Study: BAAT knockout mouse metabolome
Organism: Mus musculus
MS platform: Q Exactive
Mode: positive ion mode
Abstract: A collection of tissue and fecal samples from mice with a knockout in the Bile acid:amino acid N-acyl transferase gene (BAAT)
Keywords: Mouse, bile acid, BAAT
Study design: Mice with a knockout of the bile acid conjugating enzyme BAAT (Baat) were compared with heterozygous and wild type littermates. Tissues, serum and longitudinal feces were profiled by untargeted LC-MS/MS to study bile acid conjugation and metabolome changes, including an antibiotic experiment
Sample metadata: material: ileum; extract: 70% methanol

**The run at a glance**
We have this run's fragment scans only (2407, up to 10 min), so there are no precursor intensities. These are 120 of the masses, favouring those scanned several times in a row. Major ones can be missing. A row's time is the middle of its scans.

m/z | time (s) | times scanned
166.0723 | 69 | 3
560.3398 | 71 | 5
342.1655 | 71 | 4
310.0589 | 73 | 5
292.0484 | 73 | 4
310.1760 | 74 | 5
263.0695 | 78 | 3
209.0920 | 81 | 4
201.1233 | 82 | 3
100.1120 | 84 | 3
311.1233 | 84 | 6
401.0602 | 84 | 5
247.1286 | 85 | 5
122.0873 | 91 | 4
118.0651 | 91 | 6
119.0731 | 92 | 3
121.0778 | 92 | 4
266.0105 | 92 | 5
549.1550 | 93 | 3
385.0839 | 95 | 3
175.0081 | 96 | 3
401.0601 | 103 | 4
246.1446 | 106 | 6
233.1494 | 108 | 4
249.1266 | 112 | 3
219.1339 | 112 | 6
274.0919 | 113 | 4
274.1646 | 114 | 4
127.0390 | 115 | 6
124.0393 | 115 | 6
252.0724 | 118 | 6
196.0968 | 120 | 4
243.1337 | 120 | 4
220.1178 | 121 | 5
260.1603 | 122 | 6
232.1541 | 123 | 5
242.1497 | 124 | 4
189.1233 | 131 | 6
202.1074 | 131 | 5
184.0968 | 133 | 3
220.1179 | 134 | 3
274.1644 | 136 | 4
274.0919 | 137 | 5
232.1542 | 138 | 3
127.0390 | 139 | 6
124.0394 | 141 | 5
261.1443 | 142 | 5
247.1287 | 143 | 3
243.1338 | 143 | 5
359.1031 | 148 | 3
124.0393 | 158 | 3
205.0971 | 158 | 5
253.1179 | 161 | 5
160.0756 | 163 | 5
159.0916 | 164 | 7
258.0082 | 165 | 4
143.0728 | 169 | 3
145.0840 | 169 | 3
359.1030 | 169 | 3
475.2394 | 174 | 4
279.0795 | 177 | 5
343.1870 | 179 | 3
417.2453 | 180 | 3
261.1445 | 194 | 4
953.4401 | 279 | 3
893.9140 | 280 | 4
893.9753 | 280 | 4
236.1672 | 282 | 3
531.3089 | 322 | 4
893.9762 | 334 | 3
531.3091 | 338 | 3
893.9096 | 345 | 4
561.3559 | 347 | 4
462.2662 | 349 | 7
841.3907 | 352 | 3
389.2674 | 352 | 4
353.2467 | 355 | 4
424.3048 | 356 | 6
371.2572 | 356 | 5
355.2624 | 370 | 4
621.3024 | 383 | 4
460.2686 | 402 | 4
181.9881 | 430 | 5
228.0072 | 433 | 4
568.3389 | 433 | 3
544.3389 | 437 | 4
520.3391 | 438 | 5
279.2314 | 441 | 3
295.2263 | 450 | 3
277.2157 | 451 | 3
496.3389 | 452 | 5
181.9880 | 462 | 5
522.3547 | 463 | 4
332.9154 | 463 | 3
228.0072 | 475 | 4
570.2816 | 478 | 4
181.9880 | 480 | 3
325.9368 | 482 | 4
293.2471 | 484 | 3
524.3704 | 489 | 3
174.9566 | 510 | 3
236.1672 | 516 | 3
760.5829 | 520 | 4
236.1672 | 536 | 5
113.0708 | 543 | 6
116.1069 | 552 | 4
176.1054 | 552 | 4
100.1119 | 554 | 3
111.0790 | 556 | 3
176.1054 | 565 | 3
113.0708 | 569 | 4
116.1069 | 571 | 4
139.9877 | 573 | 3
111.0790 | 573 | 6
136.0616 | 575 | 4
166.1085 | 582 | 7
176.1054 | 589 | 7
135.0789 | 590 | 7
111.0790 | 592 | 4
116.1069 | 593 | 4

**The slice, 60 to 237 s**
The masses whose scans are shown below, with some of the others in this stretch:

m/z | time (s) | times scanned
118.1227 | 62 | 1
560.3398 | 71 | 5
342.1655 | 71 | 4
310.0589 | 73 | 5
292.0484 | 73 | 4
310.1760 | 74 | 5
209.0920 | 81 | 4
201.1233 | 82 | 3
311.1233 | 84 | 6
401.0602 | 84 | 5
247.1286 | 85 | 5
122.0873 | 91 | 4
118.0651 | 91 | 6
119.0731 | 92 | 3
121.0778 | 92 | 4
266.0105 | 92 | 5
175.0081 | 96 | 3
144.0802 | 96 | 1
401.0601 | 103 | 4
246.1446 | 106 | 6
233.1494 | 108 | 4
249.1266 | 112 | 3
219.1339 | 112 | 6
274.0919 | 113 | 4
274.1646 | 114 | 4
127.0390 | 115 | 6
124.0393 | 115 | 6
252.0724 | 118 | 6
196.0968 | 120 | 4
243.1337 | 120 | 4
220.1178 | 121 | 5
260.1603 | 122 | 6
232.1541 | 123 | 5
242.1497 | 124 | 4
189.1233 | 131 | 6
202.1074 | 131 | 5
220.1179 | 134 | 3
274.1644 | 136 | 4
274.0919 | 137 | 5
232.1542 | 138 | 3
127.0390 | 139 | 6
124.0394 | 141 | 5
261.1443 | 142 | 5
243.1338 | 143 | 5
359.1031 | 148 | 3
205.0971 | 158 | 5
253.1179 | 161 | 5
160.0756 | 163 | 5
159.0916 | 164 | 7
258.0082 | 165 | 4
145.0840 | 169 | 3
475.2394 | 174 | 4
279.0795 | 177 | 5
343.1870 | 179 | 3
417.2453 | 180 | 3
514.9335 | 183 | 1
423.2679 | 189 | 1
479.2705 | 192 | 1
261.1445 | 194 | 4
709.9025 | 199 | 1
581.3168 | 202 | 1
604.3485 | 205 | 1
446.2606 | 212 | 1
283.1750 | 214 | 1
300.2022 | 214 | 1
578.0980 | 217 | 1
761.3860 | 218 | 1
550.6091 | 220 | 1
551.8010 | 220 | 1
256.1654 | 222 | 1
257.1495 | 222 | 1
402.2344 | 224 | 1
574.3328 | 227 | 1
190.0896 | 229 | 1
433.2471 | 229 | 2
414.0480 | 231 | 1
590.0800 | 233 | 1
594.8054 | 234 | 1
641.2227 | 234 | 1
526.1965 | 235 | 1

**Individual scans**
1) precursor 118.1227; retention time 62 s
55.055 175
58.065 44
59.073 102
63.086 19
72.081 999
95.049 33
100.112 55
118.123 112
[M+H]+ of C6H15NO, probably N,N-Diethylethanolamine, CCN(CC)CCO. Confidence 0.78.
Chance of each structure for C6H15NO [M+H]+: N,N-Diethylethanolamine, CCN(CC)CCO 0.78 | none of these 0.22
Peak assignments: m/z 55.055 C4H7+ | m/z 58.065 C3H8N+ | m/z 72.081 C4H10N+ | m/z 100.112 C6H14N+ | m/z 118.123 C6H16NO+ (precursor)

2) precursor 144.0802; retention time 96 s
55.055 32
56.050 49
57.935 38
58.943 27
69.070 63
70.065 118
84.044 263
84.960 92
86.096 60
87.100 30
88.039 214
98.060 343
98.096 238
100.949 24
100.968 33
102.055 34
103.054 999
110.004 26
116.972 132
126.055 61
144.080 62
Best ion formula, uncertain: C10H10N+.

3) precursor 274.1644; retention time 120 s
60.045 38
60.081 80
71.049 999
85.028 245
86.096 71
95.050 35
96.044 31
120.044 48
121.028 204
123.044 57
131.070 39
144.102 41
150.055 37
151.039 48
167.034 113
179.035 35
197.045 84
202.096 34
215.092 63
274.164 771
The ion is C13H24NO5+. Confidence 0.91. Likely class: Fatty Acyls.
Peak assignments: m/z 60.081 C3H10N+ | m/z 71.049 C4H7O+ | m/z 85.028 C4H5O2+ | m/z 86.096 C5H12N+ | m/z 120.044 C7H6NO+ | m/z 121.028 C7H5O2+ | m/z 123.044 C7H7O2+ | m/z 144.102 C7H14NO2+ | m/z 215.092 C10H15O5+ | m/z 274.164 C13H24NO5+ (precursor)

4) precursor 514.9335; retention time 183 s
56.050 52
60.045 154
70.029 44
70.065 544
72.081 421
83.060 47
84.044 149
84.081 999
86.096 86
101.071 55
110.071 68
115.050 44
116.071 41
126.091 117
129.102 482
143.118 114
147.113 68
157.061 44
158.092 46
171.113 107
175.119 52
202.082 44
By mass alone: 171.113 C8H15N2O2+, 147.113 C6H15N2O2+, 143.118 C7H15N2O+, 129.102 C6H13N2O+, 126.091 C7H12NO+, 110.071 C5H8N3+, 101.071 C4H9N2O+, 86.096 C5H12N+, 84.081 C5H10N+, 84.044 C4H6NO+, 72.081 C4H10N+, 70.065 C4H8N+, 60.045 C2H6NO+, 56.050 C3H6N+. Commonly read as 84.081 (lysine or pipecolate immonium), 70.065 (proline immonium), though other structures fit.

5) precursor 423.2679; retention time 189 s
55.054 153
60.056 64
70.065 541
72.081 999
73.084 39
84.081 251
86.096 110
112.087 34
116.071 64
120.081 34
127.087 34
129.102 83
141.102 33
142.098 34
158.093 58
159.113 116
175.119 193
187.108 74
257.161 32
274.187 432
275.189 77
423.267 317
By mass alone: 159.113 C7H15N2O2+, 129.102 C6H13N2O+, 116.071 C5H10NO2+, 86.096 C5H12N+, 84.081 C5H10N+, 72.081 C4H10N+, 70.065 C4H8N+, 55.054 C4H7+. Commonly read as 84.081 (lysine or pipecolate immonium), 70.065 (proline immonium), though other structures fit.

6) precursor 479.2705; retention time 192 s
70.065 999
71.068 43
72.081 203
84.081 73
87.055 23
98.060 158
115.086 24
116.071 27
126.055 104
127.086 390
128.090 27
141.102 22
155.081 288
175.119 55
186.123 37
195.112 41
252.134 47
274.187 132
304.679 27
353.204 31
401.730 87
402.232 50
By mass alone: 155.081 C7H11N2O2+, 127.086 C6H11N2O+, 126.055 C6H8NO2+, 98.060 C5H8NO+, 84.081 C5H10N+, 72.081 C4H10N+, 70.065 C4H8N+. Commonly read as 70.065 (proline immonium), though other structures fit. Tentative formulas, best first: C20H39N4O9+, score 0.09.

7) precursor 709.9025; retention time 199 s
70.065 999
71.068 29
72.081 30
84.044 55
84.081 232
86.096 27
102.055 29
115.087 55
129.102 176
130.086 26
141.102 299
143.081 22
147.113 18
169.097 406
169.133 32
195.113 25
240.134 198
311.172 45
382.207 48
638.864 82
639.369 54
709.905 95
By mass alone: 169.097 C8H13N2O2+, 141.102 C7H13N2O+, 129.102 C6H13N2O+, 115.087 C5H11N2O+, 84.081 C5H10N+, 84.044 C4H6NO+, 70.065 C4H8N+. Commonly read as 84.081 (lysine or pipecolate immonium), 70.065 (proline immonium), though other structures fit.

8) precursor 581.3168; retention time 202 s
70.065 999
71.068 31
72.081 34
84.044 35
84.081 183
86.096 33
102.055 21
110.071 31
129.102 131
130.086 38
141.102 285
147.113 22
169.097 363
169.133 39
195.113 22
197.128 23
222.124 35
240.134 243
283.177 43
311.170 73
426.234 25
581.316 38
By mass alone: 169.097 C8H13N2O2+, 141.102 C7H13N2O+, 129.102 C6H13N2O+, 84.081 C5H10N+, 70.065 C4H8N+. Commonly read as 84.081 (lysine or pipecolate immonium), 70.065 (proline immonium), though other structures fit. Tentative formulas, best first: C28H45N4O9+, score 0.19.

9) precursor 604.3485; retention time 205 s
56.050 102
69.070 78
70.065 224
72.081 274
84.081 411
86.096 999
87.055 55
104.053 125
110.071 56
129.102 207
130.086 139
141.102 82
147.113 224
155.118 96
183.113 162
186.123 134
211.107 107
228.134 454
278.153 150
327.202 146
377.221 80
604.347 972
C26H50N7O7S+; most likely C26H49N7O7S as [M+H]+. No structure assigned. Confidence 0.93.
Peak assignments: m/z 56.050 C3H6N+ | m/z 69.070 C5H9+ | m/z 70.065 C4H8N+ | m/z 72.081 C4H10N+ | m/z 84.081 C5H10N+ | m/z 86.096 C5H12N+ | m/z 87.055 C3H7N2O+ | m/z 104.053 C4H10NS+ | m/z 110.071 C5H8N3+ | m/z 129.102 C6H13N2O+ | m/z 130.086 C6H12NO2+ | m/z 141.102 C7H13N2O+ | m/z 147.113 C6H15N2O2+ | m/z 155.118 C8H15N2O+ | m/z 183.113 C9H15N2O2+ | m/z 186.123 C8H16N3O2+ | m/z 211.107 C10H15N2O3+ | m/z 228.134 C10H18N3O3+ | m/z 327.202 C15H27N4O4+ | m/z 604.347 C26H50N7O7S+ (precursor)

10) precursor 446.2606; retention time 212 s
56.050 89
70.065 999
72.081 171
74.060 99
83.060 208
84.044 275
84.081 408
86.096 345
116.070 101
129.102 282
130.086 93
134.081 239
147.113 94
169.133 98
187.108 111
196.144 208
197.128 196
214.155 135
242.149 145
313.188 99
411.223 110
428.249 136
C19H36N5O7+; most likely C19H35N5O7 as [M+H]+. No structure assigned. Confidence 0.98.
Peak assignments: m/z 56.050 C3H6N+ | m/z 70.065 C4H8N+ | m/z 72.081 C4H10N+ | m/z 74.060 C3H8NO+ | m/z 83.060 C4H7N2+ | m/z 84.044 C4H6NO+ | m/z 84.081 C5H10N+ | m/z 86.096 C5H12N+ | m/z 116.070 C5H10NO2+ | m/z 129.102 C6H13N2O+ | m/z 130.086 C6H12NO2+ | m/z 134.081 C5H12NO3+ | m/z 147.113 C6H15N2O2+ | m/z 169.133 C9H17N2O+ | m/z 187.108 C8H15N2O3+ | m/z 196.144 C10H18N3O+ | m/z 197.128 C10H17N2O2+ | m/z 214.155 C10H20N3O2+ | m/z 242.149 C11H20N3O3+ | m/z 411.223 C19H31N4O6+ | m/z 428.249 C19H34N5O6+

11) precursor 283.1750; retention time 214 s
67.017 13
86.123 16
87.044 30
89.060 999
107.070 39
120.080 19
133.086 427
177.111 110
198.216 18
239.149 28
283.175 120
Putatively Hexaethylene glycol (C12H26O7, [M+H]+): C(CO)OCCOCCOCCOCCOCCO. Belongs to Organic oxygen compounds > Organooxygen compounds.
Peak assignments: m/z 87.044 C4H7O2+ | m/z 89.060 C4H9O2+ (piece *CCOCCO) | m/z 133.086 C6H13O3+ (piece *CCOCCOCCO) | m/z 177.111 C8H17O4+ (piece *CCOCCOCCOCCO) | m/z 239.149 C10H23O6+ | m/z 283.175 C12H27O7+ (precursor)

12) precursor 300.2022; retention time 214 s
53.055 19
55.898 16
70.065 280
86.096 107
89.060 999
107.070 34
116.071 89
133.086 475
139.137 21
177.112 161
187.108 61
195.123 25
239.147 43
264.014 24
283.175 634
Elutes with scan 11, and together they fit one molecule, C12H26O7, as [M+H]+ there and [M+NH4]+ here. The ion is then C12H30NO7+.
Peak assignments: m/z 89.060 C4H9O2+ | m/z 133.086 C6H13O3+ | m/z 283.175 C12H27O7+

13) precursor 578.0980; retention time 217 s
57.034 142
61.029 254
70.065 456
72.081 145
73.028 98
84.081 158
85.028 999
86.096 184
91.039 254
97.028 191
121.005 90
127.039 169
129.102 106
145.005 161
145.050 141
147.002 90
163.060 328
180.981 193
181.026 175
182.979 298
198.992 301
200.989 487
By mass alone: 163.060 C6H11O5+, 145.050 C6H9O4+, 129.102 C6H13N2O+, 127.039 C6H7O3+, 97.028 C5H5O2+, 91.039 C3H7O3+, 86.096 C5H12N+, 85.028 C4H5O2+, 84.081 C5H10N+, 73.028 C3H5O2+, 72.081 C4H10N+, 70.065 C4H8N+, 61.029 C2H5O2+, 57.034 C3H5O+. Commonly read as 163.060 (hexose oxonium), 86.096 (leucine or isoleucine immonium), 84.081 (lysine or pipecolate immonium), though other structures fit.

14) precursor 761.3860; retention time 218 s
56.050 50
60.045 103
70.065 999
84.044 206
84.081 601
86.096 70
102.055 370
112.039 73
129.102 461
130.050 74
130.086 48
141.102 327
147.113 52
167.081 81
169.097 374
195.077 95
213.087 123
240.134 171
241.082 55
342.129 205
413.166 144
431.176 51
By mass alone: 169.097 C8H13N2O2+, 167.081 C8H11N2O2+, 147.113 C6H15N2O2+, 141.102 C7H13N2O+, 130.050 C5H8NO3+, 129.102 C6H13N2O+, 112.039 C5H6NO2+, 102.055 C4H8NO2+, 86.096 C5H12N+, 84.081 C5H10N+, 84.044 C4H6NO+, 70.065 C4H8N+, 60.045 C2H6NO+, 56.050 C3H6N+. Commonly read as 84.081 (lysine or pipecolate immonium), 84.044 (glutamate or glutamine fragment), 70.065 (proline immonium), though other structures fit.

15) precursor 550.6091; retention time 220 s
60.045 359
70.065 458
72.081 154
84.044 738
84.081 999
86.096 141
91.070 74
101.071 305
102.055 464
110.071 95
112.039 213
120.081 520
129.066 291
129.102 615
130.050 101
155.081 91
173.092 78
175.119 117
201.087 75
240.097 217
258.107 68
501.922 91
By mass alone: 173.092 C7H13N2O3+, 155.081 C7H11N2O2+, 130.050 C5H8NO3+, 129.102 C6H13N2O+, 129.066 C5H9N2O2+, 120.081 C8H10N+, 112.039 C5H6NO2+, 110.071 C5H8N3+, 102.055 C4H8NO2+, 101.071 C4H9N2O+, 86.096 C5H12N+, 84.081 C5H10N+, 84.044 C4H6NO+, 72.081 C4H10N+, 70.065 C4H8N+, 60.045 C2H6NO+. Commonly read as 120.081 (phenylalanine immonium), 84.081 (lysine or pipecolate immonium), 84.044 (glutamate or glutamine fragment), though other structures fit.

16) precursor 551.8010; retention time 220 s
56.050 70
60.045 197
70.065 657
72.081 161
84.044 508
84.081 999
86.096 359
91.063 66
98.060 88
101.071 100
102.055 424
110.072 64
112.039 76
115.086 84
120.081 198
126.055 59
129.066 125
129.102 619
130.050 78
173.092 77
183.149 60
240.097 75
By mass alone: 130.050 C5H8NO3+, 129.102 C6H13N2O+, 129.066 C5H9N2O2+, 126.055 C6H8NO2+, 120.081 C8H10N+, 115.086 C5H11N2O+, 112.039 C5H6NO2+, 102.055 C4H8NO2+, 101.071 C4H9N2O+, 98.060 C5H8NO+, 86.096 C5H12N+, 84.081 C5H10N+, 84.044 C4H6NO+, 72.081 C4H10N+, 70.065 C4H8N+, 60.045 C2H6NO+, 56.050 C3H6N+. Commonly read as 120.081 (phenylalanine immonium), 86.096 (leucine or isoleucine immonium), 84.081 (lysine or pipecolate immonium), though other structures fit.

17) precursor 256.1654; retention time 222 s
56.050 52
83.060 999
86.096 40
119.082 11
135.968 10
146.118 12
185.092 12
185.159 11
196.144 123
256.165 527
Best ion formula, uncertain: C12H22N3O3+. Confidence 0.61. Likely class: Carboxylic acids and derivatives.
Peak assignments: m/z 56.050 C3H6N+ | m/z 83.060 C4H7N2+ | m/z 196.144 C10H18N3O+ | m/z 256.165 C12H22N3O3+ (precursor)

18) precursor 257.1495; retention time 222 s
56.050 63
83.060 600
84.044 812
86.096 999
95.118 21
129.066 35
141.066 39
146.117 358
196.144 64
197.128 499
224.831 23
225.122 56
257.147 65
The ion is C12H21N2O4+. Confidence 0.99. Likely class: Carboxylic acids and derivatives.
Chance of each structure for C12H20N2O4 [M+H]+: Pyroglutamylleucine methyl ester, COC(=O)C(CC(C)C)NC(=O)C1CCC(=O)N1 0.18 | none of these 0.82
Peak assignments: m/z 56.050 C3H6N+ | m/z 83.060 C4H7N2+ | m/z 84.044 C4H6NO+ | m/z 86.096 C5H12N+ | m/z 146.117 C7H16NO2+ | m/z 197.128 C10H17N2O2+ | m/z 225.122 C11H17N2O3+ | m/z 257.147 C12H21N2O4+ (precursor)

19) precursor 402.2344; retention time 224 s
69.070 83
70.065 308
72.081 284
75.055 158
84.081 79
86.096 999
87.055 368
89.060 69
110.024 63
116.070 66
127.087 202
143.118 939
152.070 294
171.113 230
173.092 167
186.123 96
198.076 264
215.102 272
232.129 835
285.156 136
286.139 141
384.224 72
C17H32N5O6+; most likely C17H31N5O6 as [M+H]+. No structure assigned. Confidence 1.00. Likely class: Polypeptides.
Chance of each structure for C17H31N5O6 [M+H]+: CCC(C)C(NC(=O)CN)C(=O)NC(CC(N)=O)C(=O)NC(C(=O)O)C(C)C (in silico) 0.09 | CC(C)CC(NC(=O)CN)C(=O)NC(CC(N)=O)C(=O)NC(C(=O)O)C(C)C (in silico) 0.05 | none of these 0.86
Peak assignments: m/z 69.070 C5H9+ | m/z 70.065 C4H8N+ | m/z 72.081 C4H10N+ | m/z 75.055 C2H7N2O+ | m/z 84.081 C5H10N+ | m/z 86.096 C5H12N+ | m/z 87.055 C3H7N2O+ | m/z 110.024 C5H4NO2+ | m/z 116.070 C5H10NO2+ | m/z 127.087 C6H11N2O+ | m/z 143.118 C7H15N2O+ | m/z 152.070 C8H10NO2+ | m/z 171.113 C8H15N2O2+ | m/z 173.092 C7H13N2O3+ | m/z 186.123 C8H16N3O2+ | m/z 198.076 C9H12NO4+ | m/z 215.102 C9H15N2O4+ | m/z 232.129 C9H18N3O4+ | m/z 285.156 C12H21N4O4+ | m/z 286.139 C12H20N3O5+ | m/z 384.224 C17H30N5O5+

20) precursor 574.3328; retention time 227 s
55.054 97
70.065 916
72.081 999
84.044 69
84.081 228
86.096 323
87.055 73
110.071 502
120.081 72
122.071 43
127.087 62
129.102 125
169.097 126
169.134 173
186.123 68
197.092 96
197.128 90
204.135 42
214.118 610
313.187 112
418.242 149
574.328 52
By mass alone: 169.134 C9H17N2O+, 169.097 C8H13N2O2+, 129.102 C6H13N2O+, 127.087 C6H11N2O+, 120.081 C8H10N+, 110.071 C5H8N3+, 87.055 C3H7N2O+, 86.096 C5H12N+, 84.081 C5H10N+, 84.044 C4H6NO+, 72.081 C4H10N+, 70.065 C4H8N+, 55.054 C4H7+. Commonly read as 110.071 (histidine immonium), 86.096 (leucine or isoleucine immonium), 84.081 (lysine or pipecolate immonium), though other structures fit. Tentative formulas, best first: C27H48N3O10+, score 0.14.

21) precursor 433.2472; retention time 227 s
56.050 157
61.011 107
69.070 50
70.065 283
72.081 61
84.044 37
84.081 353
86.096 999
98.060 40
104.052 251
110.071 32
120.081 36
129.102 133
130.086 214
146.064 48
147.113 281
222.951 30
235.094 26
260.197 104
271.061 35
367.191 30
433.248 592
C19H37N4O5S+; most likely C19H36N4O5S as [M+H]+. No structure assigned. Confidence 0.92. Likely class: Polypeptides.
Peak assignments: m/z 56.050 C3H6N+ | m/z 61.011 C2H5S+ | m/z 69.070 C5H9+ | m/z 70.065 C4H8N+ | m/z 72.081 C4H10N+ | m/z 84.081 C5H10N+ | m/z 86.096 C5H12N+ | m/z 98.060 C5H8NO+ | m/z 104.052 C4H10NS+ | m/z 129.102 C6H13N2O+ | m/z 130.086 C6H12NO2+ | m/z 146.064 C6H12NOS+ | m/z 147.113 C6H15N2O2+ | m/z 260.197 C12H26N3O3+ | m/z 433.248 C19H37N4O5S+ (precursor)

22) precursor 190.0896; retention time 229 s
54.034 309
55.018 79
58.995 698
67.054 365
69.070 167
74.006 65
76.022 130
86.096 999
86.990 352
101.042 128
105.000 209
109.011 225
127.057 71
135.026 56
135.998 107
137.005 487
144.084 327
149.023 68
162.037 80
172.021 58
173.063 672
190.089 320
C8H16NO2S+; most likely C8H15NO2S as [M+H]+. No structure assigned. Confidence 0.96. Likely class: Carboxylic acids and derivatives.
Chance of each structure for C8H15NO2S [M+H]+: 2-(2-methylpropyl)-1,3-thiazolidine-4-carboxylic acid, CC(C)CC1NC(C(=O)O)CS1 0.35 | 2-butyl-1,3-thiazolidine-4-carboxylic acid, CCCCC1NC(C(=O)O)CS1 0.17 | 2-butan-2-yl-1,3-thiazolidine-4-carboxylic acid, CCC(C)C1NC(C(=O)O)CS1 0.03 | none of these 0.45
Peak assignments: m/z 54.034 C3H4N+ | m/z 55.018 C3H3O+ | m/z 58.995 C2H3S+ | m/z 67.054 C5H7+ | m/z 69.070 C5H9+ | m/z 74.006 C2H4NS+ | m/z 76.022 C2H6NS+ | m/z 86.096 C5H12N+ | m/z 86.990 C3H3OS+ | m/z 101.042 C5H9S+ | m/z 105.000 C3H5O2S+ | m/z 109.011 C6H5S+ | m/z 127.057 C7H11S+ | m/z 144.084 C7H14NS+ | m/z 173.063 C8H13O2S+ | m/z 190.089 C8H16NO2S+ (precursor)

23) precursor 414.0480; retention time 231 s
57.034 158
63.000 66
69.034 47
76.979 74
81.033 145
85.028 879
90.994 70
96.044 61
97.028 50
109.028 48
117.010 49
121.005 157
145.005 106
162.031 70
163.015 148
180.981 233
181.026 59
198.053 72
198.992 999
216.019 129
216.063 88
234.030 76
C12H19Cl3O8, [M+NH4]+: Sucralose or an isomer (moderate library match). OC1C(CCl)OC(CCl)(OC2OC(CO)C(Cl)C(O)C2O)C1O.
Peak assignments: m/z 85.028 C4H5O2+ | m/z 90.994 C3H4ClO+ | m/z 121.005 C4H6ClO2+ | m/z 145.005 C6H6ClO2+ | m/z 163.015 C6H8ClO3+ | m/z 180.981 C6H7Cl2O2+ | m/z 181.026 C6H10ClO4+ | m/z 198.053 C6H13ClNO4+ | m/z 198.992 C6H9Cl2O3+ | m/z 216.019 C6H12Cl2NO3+ | m/z 216.063 C6H15ClNO5+ | m/z 234.030 C6H14Cl2NO4+

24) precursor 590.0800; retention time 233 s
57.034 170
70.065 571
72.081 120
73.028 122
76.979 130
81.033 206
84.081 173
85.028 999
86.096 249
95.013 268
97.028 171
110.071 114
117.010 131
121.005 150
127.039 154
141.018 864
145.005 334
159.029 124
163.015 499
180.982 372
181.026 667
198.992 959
The ion is C18H31Cl3NO14+. Confidence 0.99. Likely class: Organooxygen compounds.
Peak assignments: m/z 57.034 C3H5O+ | m/z 73.028 C3H5O2+ | m/z 76.979 C2H2ClO+ | m/z 81.033 C5H5O+ | m/z 85.028 C4H5O2+ | m/z 95.013 C5H3O2+ | m/z 97.028 C5H5O2+ | m/z 117.010 C5H6ClO+ | m/z 121.005 C4H6ClO2+ | m/z 127.039 C6H7O3+ | m/z 141.018 C6H5O4+ | m/z 145.005 C6H6ClO2+ | m/z 159.029 C6H7O5+ | m/z 163.015 C6H8ClO3+ | m/z 180.982 C6H7Cl2O2+ | m/z 181.026 C6H10ClO4+ | m/z 198.992 C6H9Cl2O3+

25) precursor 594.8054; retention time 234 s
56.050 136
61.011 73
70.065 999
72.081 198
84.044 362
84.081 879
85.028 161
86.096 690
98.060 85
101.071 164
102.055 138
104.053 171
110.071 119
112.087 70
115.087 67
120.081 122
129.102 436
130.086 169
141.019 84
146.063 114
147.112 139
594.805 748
By mass alone: 147.112 C6H15N2O2+, 141.019 C6H5O4+, 130.086 C6H12NO2+, 129.102 C6H13N2O+, 120.081 C8H10N+, 115.087 C5H11N2O+, 112.087 C5H10N3+, 110.071 C5H8N3+, 102.055 C4H8NO2+, 101.071 C4H9N2O+, 98.060 C5H8NO+, 86.096 C5H12N+, 85.028 C4H5O2+, 84.081 C5H10N+, 84.044 C4H6NO+, 72.081 C4H10N+, 70.065 C4H8N+, 56.050 C3H6N+. Commonly read as 86.096 (leucine or isoleucine immonium), 84.081 (lysine or pipecolate immonium), 84.044 (glutamate or glutamine fragment), though other structures fit.

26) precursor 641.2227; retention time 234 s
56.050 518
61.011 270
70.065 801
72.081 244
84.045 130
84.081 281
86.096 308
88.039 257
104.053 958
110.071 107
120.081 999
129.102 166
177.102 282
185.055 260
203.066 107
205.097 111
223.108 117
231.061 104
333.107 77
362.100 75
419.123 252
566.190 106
C26H37N6O11S+; most likely C26H36N6O11S as [M+H]+. No structure assigned. Confidence 0.85.
Chance of each structure for C26H36N6O11S [M+H]+: CSCCC(NC(=O)C(CC(=O)O)NC(=O)C(N)CC(=O)O)C(=O)NCC(=O)NC(Cc1ccccc1)C(=O)NCC(=O)O (in silico) 0.17 | none of these 0.83
Peak assignments: m/z 56.050 C3H6N+ | m/z 61.011 C2H5S+ | m/z 70.065 C4H8N+ | m/z 72.081 C4H10N+ | m/z 84.045 C4H6NO+ | m/z 84.081 C5H10N+ | m/z 86.096 C5H12N+ | m/z 88.039 C3H6NO2+ | m/z 104.053 C4H10NS+ | m/z 110.071 C5H8N3+ | m/z 120.081 C8H10N+ | m/z 129.102 C6H13N2O+ | m/z 177.102 C10H13N2O+ | m/z 185.055 C7H9N2O4+ | m/z 205.097 C11H13N2O2+ | m/z 223.108 C11H15N2O3+ | m/z 566.190 C24H32N5O9S+

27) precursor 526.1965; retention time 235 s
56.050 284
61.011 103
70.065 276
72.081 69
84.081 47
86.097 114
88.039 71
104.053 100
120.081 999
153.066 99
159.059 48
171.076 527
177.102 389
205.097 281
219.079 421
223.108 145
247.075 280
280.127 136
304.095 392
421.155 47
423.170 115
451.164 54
By mass alone: 171.076 C7H11N2O3+, 120.081 C8H10N+, 88.039 C3H6NO2+, 86.097 C5H12N+, 72.081 C4H10N+, 70.065 C4H8N+, 56.050 C3H6N+. Commonly read as 120.081 (phenylalanine immonium), 70.065 (proline immonium), though other structures fit.

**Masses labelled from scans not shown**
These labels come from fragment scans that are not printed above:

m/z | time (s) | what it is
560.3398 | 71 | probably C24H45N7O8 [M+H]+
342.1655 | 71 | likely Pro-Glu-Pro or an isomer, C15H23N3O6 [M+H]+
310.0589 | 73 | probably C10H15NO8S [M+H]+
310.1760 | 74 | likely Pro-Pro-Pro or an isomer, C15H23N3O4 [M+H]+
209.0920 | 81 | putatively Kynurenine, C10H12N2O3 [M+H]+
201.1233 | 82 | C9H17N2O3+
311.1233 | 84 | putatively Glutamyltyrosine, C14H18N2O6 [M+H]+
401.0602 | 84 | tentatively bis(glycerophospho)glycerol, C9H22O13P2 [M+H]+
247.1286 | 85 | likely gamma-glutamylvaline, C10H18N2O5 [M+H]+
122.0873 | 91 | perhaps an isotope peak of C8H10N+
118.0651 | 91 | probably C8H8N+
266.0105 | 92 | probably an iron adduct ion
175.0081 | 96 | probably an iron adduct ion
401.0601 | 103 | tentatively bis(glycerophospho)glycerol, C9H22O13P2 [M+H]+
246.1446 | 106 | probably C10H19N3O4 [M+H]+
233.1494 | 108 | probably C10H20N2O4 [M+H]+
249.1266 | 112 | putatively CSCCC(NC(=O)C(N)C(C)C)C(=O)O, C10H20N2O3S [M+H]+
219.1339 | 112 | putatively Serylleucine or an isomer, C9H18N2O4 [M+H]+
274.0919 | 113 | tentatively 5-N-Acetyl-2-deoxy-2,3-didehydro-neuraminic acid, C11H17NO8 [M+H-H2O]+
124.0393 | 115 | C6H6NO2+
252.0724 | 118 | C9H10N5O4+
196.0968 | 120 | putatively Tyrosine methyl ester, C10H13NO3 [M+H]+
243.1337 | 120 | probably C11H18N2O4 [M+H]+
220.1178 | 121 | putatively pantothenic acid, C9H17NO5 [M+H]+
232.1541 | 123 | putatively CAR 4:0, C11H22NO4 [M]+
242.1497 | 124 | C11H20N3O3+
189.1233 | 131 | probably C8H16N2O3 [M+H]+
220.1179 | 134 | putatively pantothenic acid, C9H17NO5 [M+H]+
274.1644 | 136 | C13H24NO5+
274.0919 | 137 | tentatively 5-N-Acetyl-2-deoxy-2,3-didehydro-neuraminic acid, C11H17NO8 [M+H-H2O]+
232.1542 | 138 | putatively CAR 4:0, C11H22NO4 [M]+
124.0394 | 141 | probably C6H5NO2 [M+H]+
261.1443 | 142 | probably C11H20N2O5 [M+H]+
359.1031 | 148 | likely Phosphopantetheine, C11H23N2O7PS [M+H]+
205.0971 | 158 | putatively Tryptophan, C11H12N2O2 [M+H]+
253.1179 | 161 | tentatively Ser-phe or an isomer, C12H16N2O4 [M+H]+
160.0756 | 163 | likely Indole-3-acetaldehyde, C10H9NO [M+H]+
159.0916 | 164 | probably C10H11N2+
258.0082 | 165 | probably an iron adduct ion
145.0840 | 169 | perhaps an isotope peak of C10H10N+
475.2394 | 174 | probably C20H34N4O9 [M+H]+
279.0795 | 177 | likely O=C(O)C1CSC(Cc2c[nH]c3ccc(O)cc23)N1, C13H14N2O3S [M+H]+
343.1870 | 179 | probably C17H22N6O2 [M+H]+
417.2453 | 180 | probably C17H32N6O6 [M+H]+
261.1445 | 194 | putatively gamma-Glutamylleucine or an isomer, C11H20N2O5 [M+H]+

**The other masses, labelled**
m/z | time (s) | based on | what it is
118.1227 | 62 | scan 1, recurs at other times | likely N,N-Diethylethanolamine, C6H15NO [M+H]+, usually a lab contaminant (perhaps background, or a peak's tail)
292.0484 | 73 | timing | probably [M+H-H2O]+ of the molecule that gives 310.0589 (C10H15NO8S)
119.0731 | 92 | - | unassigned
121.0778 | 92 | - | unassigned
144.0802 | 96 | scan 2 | tentatively C10H10N+
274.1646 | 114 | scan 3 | C13H24NO5+
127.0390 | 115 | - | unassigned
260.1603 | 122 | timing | probably [M+NH4]+ of the molecule that gives 243.1337 (C11H18N2O4)
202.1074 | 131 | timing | probably [M+H-H2O]+ of the molecule that gives 220.1179 (putatively pantothenic acid)
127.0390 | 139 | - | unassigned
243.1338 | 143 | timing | probably [M+H-H2O]+ of the molecule that gives 261.1443 (C11H20N2O5)
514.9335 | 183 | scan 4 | unassigned
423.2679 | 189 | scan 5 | unassigned
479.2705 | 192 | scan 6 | unassigned
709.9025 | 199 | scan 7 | unassigned
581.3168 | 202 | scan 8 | unassigned
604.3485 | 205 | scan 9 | probably C26H49N7O7S [M+H]+
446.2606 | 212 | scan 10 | probably C19H35N5O7 [M+H]+
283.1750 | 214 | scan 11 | putatively Hexaethylene glycol, C12H26O7 [M+H]+, usually a lab contaminant
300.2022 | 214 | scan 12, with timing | probably [M+NH4]+ of the molecule that gives 283.1750 (putatively Hexaethylene glycol), usually a lab contaminant
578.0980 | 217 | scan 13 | unassigned
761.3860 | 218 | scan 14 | unassigned
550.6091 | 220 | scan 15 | unassigned
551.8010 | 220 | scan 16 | unassigned
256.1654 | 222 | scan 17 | tentatively C12H22N3O3+
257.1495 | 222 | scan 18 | C12H21N2O4+
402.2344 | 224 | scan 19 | probably C17H31N5O6 [M+H]+
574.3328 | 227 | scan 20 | unassigned
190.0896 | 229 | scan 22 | probably C8H15NO2S [M+H]+
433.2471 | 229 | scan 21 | probably C19H36N4O5S [M+H]+
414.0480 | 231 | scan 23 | tentatively Sucralose or an isomer, C12H19Cl3O8 [M+NH4]+
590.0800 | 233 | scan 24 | C18H31Cl3NO14+
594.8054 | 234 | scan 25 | unassigned
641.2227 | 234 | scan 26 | probably C26H36N6O11S [M+H]+
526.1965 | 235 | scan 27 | unassigned

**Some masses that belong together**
- At 73 s, 2 masses probably come from one molecule, C10H15NO8S: 310.0589 [M+H]+ and 292.0484 [M+H-H2O]+.
- At 120 s, 2 masses probably come from one molecule, C11H18N2O4: 243.1337 [M+H]+ and 260.1603 [M+NH4]+.
- At 134 s, 2 masses probably come from one molecule, putatively pantothenic acid (C9H17NO5): 220.1179 [M+H]+ and 202.1074 [M+H-H2O]+.
- At 142 s, 2 masses probably come from one molecule, C11H20N2O5: 261.1443 [M+H]+ and 243.1338 [M+H-H2O]+.
- At 214 s, 2 masses probably come from one molecule, putatively Hexaethylene glycol (C12H26O7), usually a lab contaminant: 283.1750 [M+H]+ and 300.2022 [M+NH4]+.